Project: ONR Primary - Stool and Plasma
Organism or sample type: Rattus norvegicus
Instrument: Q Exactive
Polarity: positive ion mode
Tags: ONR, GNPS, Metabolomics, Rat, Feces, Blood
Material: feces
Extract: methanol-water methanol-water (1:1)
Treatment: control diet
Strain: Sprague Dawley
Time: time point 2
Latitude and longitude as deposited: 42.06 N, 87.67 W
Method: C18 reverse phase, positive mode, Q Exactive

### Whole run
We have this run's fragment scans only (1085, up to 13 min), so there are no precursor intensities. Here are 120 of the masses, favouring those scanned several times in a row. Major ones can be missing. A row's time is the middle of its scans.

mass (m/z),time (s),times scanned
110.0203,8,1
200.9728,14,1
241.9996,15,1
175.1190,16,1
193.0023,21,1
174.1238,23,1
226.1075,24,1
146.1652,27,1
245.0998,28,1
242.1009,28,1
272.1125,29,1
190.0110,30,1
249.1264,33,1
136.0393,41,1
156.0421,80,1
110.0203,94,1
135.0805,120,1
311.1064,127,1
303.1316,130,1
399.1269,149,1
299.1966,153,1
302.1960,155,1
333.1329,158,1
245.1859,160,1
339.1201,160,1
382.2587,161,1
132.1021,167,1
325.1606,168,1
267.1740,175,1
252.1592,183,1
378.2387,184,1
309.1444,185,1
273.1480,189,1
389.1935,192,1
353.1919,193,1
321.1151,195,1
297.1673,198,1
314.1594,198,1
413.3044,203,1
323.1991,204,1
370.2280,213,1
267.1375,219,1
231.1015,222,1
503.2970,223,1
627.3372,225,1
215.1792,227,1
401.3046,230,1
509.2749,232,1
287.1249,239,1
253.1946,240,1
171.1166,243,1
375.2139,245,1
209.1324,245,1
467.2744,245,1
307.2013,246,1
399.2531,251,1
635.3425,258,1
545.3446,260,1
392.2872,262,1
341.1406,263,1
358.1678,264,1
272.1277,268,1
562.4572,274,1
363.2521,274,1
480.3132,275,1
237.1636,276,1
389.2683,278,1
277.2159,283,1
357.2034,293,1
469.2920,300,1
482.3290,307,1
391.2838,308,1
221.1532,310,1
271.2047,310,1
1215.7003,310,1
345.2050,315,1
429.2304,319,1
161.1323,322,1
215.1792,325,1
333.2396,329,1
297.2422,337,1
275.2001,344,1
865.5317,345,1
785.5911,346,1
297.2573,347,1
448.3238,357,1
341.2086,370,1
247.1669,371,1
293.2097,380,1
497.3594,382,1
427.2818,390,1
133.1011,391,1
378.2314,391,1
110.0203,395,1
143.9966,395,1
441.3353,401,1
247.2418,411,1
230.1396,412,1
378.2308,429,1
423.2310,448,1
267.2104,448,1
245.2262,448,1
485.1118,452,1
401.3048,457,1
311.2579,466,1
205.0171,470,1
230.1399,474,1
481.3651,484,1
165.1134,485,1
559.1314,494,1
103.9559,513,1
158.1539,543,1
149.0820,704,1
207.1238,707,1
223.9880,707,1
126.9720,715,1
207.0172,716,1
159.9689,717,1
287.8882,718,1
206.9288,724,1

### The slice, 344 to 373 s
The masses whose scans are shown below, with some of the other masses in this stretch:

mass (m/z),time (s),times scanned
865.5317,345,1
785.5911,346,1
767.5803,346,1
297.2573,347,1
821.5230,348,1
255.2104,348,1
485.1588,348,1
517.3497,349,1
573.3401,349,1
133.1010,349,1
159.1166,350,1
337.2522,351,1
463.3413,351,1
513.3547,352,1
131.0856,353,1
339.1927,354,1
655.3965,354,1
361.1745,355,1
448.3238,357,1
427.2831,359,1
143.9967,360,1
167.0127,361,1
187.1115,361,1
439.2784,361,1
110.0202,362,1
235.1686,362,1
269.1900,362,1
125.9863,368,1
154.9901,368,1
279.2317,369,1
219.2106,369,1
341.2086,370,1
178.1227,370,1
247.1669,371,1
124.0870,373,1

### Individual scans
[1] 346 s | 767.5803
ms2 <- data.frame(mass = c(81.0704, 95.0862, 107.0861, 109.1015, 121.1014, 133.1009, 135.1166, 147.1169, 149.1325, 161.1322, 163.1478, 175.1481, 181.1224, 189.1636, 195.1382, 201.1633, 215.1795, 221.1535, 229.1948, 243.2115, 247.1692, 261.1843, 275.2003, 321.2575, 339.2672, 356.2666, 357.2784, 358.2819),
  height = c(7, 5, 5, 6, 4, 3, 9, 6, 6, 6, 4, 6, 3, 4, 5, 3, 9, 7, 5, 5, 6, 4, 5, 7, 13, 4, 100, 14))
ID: [M+H]+ of C48H78O7; a weak lead is CC(CCC(=O)OC1CCC2(C)C(CCC3C2CC(O)C2(C)C(C(C)CCC(=O)O)CCC32)C1)C1CCC2C3CCC4CC(O)CCC4(C)C3CC(O)C12C or something close to it. Estimated probability 0.51. Likely class: Steroids and steroid derivatives.
Annotated peaks:
  m/z 357.2784 C24H37O2+
  m/z 321.2575 C24H33+
  m/z 275.2003 C18H27O2+
  m/z 247.1692 C16H23O2+
  m/z 243.2115 C18H27+
  m/z 229.1948 C17H25+
  m/z 221.1535 C14H21O2+
  m/z 215.1795 C16H23+
  m/z 195.1382 C12H19O2+
  m/z 189.1636 C14H21+
  m/z 175.1481 C13H19+
  m/z 161.1322 C12H17+
  m/z 149.1325 C11H17+
  m/z 147.1169 C11H15+
  m/z 135.1166 C10H15+
  m/z 109.1015 C8H13+
  m/z 107.0861 C8H11+
  m/z 95.0862 C7H11+
  m/z 81.0704 C6H9+

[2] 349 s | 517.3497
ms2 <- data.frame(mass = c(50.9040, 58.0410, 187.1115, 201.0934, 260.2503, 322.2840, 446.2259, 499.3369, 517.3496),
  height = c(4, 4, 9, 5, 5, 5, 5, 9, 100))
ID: Ion formula probably C29H50NaO6+. This scan alone may not settle the call. Estimated probability 0.69.
Annotated peaks:
  m/z 517.3496 C29H50NaO6+ precursor
  m/z 260.2503 C19H32+•
  m/z 187.1115 C13H15O+

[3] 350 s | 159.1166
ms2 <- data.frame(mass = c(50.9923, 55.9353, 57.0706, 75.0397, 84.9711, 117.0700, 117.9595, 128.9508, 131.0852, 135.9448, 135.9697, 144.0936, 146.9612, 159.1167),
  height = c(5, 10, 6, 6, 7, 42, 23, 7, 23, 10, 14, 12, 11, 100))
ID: Ion formula C12H15+; adduct and structure open. This scan alone may not settle the call.

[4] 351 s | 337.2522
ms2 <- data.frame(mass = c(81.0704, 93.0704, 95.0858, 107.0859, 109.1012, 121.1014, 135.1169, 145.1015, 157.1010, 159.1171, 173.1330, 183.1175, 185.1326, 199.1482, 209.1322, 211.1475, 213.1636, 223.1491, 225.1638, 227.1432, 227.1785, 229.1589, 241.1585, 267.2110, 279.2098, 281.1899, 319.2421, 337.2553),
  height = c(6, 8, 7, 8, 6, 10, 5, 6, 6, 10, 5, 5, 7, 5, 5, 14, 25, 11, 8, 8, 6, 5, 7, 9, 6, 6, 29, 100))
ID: Neutral losses: H2O to 319.2421, C4H8 to 281.1899. Fragments with one fitting formula: 173.1330 C13H17+, 159.1171 C12H15+, 157.1010 C12H13+, 145.1015 C11H13+, 135.1169 C10H15+, 121.1014 C9H13+, 109.1012 C8H13+, 107.0859 C8H11+, 95.0858 C7H11+, 93.0704 C7H9+, 81.0704 C6H9+.

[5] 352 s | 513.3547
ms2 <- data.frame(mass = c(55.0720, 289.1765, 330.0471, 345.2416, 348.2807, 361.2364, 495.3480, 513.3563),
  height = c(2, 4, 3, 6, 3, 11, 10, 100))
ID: Ion formula C30H50NaO5+; adduct and structure open.

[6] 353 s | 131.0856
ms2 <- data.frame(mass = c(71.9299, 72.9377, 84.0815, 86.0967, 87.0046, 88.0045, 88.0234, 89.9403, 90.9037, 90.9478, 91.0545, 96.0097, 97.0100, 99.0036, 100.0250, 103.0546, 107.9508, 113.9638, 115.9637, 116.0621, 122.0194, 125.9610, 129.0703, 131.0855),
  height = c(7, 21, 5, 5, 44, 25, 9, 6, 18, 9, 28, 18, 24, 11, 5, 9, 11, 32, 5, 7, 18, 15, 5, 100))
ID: Neutral losses: C2H4 to 103.0546. Fragments with one fitting formula: 129.0703 C10H9+, 103.0546 C8H7+, 91.0545 C7H7+.

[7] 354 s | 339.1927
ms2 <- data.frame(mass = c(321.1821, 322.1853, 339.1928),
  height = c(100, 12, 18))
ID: Ion formula probably C20H28NaO3+. Estimated probability 0.64.
Annotated peaks:
  m/z 339.1928 C20H28NaO3+ precursor
  m/z 321.1821 C20H26NaO2+ (H2O lost)

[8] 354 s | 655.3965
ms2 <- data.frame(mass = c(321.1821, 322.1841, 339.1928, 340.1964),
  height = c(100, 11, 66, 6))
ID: Ion formula probably C40H56NaO6+. Estimated probability 0.75.
Annotated peaks:
  m/z 339.1928 C20H28NaO3+
  m/z 321.1821 C20H26NaO2+

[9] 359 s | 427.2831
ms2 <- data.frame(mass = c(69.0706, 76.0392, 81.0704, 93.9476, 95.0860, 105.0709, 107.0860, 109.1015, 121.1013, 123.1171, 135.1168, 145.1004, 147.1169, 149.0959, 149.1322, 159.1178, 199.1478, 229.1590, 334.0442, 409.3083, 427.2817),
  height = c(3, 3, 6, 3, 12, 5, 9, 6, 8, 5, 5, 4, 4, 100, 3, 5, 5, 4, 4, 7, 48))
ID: Ion formula probably C27H39O4+. Estimated probability 0.73.
Annotated peaks:
  m/z 427.2817 C27H39O4+ precursor
  m/z 229.1590 C16H21O+ (C11H18O3 lost)
  m/z 199.1478 C15H19+
  m/z 159.1178 C12H15+
  m/z 149.0959 C10H13O+
  m/z 147.1169 C11H15+
  m/z 135.1168 C10H15+
  m/z 123.1171 C9H15+
  m/z 121.1013 C9H13+
  m/z 109.1015 C8H13+
  m/z 107.0860 C8H11+
  m/z 105.0709 C8H9+
  m/z 95.0860 C7H11+
  m/z 81.0704 C6H9+

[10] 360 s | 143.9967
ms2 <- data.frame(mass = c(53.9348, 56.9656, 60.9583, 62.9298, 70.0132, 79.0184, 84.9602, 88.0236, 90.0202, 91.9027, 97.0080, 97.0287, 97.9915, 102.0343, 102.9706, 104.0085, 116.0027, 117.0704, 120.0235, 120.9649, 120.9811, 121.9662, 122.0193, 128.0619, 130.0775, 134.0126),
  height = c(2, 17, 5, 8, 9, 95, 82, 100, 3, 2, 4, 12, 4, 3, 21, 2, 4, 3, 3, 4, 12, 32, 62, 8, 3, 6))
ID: Fragments with one fitting formula: 97.0287 C5H5O2+, 79.0184 C5H3O+.

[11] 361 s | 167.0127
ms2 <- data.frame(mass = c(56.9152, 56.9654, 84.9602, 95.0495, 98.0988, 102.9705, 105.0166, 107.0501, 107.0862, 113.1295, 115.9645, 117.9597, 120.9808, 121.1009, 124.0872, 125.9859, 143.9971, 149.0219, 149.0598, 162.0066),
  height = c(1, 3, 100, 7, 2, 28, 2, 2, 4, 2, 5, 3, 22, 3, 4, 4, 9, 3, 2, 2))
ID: Reads as inorganic or metal-containing ion. Estimated probability 0.80.

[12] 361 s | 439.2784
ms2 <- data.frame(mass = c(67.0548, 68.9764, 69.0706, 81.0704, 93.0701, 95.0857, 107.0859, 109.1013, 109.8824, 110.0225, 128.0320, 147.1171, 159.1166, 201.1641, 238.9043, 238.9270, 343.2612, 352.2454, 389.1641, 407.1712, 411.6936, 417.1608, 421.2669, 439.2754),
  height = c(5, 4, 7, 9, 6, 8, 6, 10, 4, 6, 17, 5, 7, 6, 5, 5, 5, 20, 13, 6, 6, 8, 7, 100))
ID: Fragments with one fitting formula: 159.1166 C12H15+, 147.1171 C11H15+, 109.1013 C8H13+, 107.0859 C8H11+, 95.0857 C7H11+, 93.0701 C7H9+, 81.0704 C6H9+, 67.0548 C5H7+.

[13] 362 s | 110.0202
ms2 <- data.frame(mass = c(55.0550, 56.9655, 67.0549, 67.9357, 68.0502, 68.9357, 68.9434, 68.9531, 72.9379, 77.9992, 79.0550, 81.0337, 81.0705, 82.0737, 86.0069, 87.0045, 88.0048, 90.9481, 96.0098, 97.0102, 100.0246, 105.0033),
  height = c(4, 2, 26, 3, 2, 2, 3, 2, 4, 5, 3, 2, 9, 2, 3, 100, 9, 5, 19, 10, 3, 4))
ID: Reads as inorganic or metal-containing ion. This scan alone may not settle the call. Estimated probability 0.90.

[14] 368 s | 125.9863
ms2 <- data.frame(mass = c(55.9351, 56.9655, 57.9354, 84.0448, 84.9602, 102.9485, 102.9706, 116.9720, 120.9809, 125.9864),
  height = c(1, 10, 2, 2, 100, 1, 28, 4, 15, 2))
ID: Reads as calcium adduct ion (CaC3H4NO2+). Estimated probability 0.65.

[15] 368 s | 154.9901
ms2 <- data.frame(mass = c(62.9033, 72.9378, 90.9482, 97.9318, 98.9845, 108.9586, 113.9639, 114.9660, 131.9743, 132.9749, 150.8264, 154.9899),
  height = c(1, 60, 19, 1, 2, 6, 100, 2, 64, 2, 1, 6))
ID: Reads as inorganic or metal-containing ion. Estimated probability 0.80.

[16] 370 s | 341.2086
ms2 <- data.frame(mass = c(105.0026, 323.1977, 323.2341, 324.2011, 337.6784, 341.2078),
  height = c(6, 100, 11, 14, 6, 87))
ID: [M+Na]+ of C20H30O3; a weak lead is (Ent-7alpha)-7-Hydroxy-8(14),15-pimaradien-19-oic acid, C=CC1(C)C=C2C(O)CC3C(C)(C(=O)O)CCCC3(C)C2CC1 or something close to it. Estimated probability 0.53. Likely class: Prenol lipids.
Annotated peaks:
  m/z 341.2078 C20H30NaO3+ precursor
  m/z 323.1977 C20H28NaO2+ (H2O lost)
Structure candidates for C20H30O3 [M+Na]+, most likely first:
  (Ent-7alpha)-7-Hydroxy-8(14),15-pimaradien-19-oic acid, C=CC1(C)C=C2C(O)CC3C(C)(C(=O)O)CCCC3(C)C2CC1, p=43%
  abieta-8,11,13-triene-7,15,18-triol, CC(C)(O)c1ccc2c(c1)C(O)CC1C(C)(CO)CCCC21C, p=6%
  not listed, p=51%

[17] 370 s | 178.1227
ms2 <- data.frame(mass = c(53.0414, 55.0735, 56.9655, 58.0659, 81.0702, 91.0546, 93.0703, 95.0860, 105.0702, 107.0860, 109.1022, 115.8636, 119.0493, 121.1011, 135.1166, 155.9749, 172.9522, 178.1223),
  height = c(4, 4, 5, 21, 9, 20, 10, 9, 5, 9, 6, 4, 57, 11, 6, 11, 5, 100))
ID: C11H16NO+; most likely C11H16NO as [M]+. No structure assigned. Estimated probability 0.84.
Annotated peaks:
  m/z 178.1223 C11H16NO+ precursor
  m/z 135.1166 C10H15+ (HNCO lost)
  m/z 121.1011 C9H13+ (C2H3NO lost)
  m/z 119.0493 C8H7O+ (C3H9N lost)
  m/z 109.1022 C8H13+ (C3H3NO lost)
  m/z 107.0860 C8H11+ (C3H5NO lost)
  m/z 105.0702 C8H9+ (C3H7NO lost)
  m/z 95.0860 C7H11+ (C4H5NO lost)
  m/z 93.0703 C7H9+ (C4H7NO lost)
  m/z 91.0546 C7H7+ (C4H9NO lost)
  m/z 81.0702 C6H9+ (C5H7NO lost)
  m/z 58.0659 C3H8N+ (C8H8O lost)
Structure candidates for C11H16NO [M]+, most likely first:
  (2-formylphenyl)methyl-trimethylazanium, C[N+](C)(C)Cc1ccccc1C=O, p=35%
  trimethyl(phenacyl)azanium, C[N+](C)(C)CC(=O)c1ccccc1, p=14%
  (3-formylphenyl)methyl-trimethylazanium, C[N+](C)(C)Cc1cccc(C=O)c1, p=12%
  (4-formylphenyl)methyl-trimethylazanium, C[N+](C)(C)Cc1ccc(C=O)cc1, p=10%
  not listed, p=29%

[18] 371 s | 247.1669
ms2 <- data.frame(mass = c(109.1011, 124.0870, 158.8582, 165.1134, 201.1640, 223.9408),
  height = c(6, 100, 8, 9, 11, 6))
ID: Possibly a dimer of the ion at 124.0870. Tentative formulas, best first: C12H19N6+, score 0.14. Fragments with one fitting formula: 165.1134 C8H13N4+, 124.0870 C6H10N3+, 109.1011 C8H13+.

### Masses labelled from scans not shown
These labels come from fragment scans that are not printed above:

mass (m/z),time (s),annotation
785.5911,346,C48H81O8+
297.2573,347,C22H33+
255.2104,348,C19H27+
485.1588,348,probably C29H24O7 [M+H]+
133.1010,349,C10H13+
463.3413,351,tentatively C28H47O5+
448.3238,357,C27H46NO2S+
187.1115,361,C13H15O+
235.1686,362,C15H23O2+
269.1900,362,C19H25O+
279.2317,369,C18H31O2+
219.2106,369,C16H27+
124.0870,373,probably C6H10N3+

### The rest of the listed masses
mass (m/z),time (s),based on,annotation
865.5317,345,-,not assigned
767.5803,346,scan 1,"tentatively CC(CCC(=O)OC1CCC2(C)C(CCC3C2CC(O)C2(C)C(C(C)CCC(=O)O)CCC32)C1)C1CCC2C3CCC4CC(O)CCC4(C)C3CC(O)C12C or an isomer, C48H78O7 [M+H]+"
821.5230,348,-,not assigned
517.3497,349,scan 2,tentatively C29H50NaO6+
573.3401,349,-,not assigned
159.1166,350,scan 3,probably C12H15+
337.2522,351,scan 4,not assigned
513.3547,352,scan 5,probably C30H50NaO5+
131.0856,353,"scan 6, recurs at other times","not assigned (perhaps background, or a peak's tail)"
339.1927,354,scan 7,tentatively C20H28NaO3+
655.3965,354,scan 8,tentatively C40H56NaO6+
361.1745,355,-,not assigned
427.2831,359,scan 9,tentatively C27H39O4+
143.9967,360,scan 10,not assigned
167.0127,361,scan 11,probably an inorganic or metal-containing ion
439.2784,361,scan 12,not assigned
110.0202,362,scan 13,probably an inorganic or metal-containing ion
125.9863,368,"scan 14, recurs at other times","probably a calcium adduct ion (perhaps background, or a peak's tail)"
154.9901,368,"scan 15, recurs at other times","probably an inorganic or metal-containing ion (perhaps background, or a peak's tail)"
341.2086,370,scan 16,"tentatively (Ent-7alpha)-7-Hydroxy-8(14),15-pimaradien-19-oic acid or an isomer, C20H30O3 [M+Na]+"
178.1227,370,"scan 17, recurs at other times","probably C11H16NO [M]+ (perhaps background, or a peak's tail)"
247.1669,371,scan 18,not assigned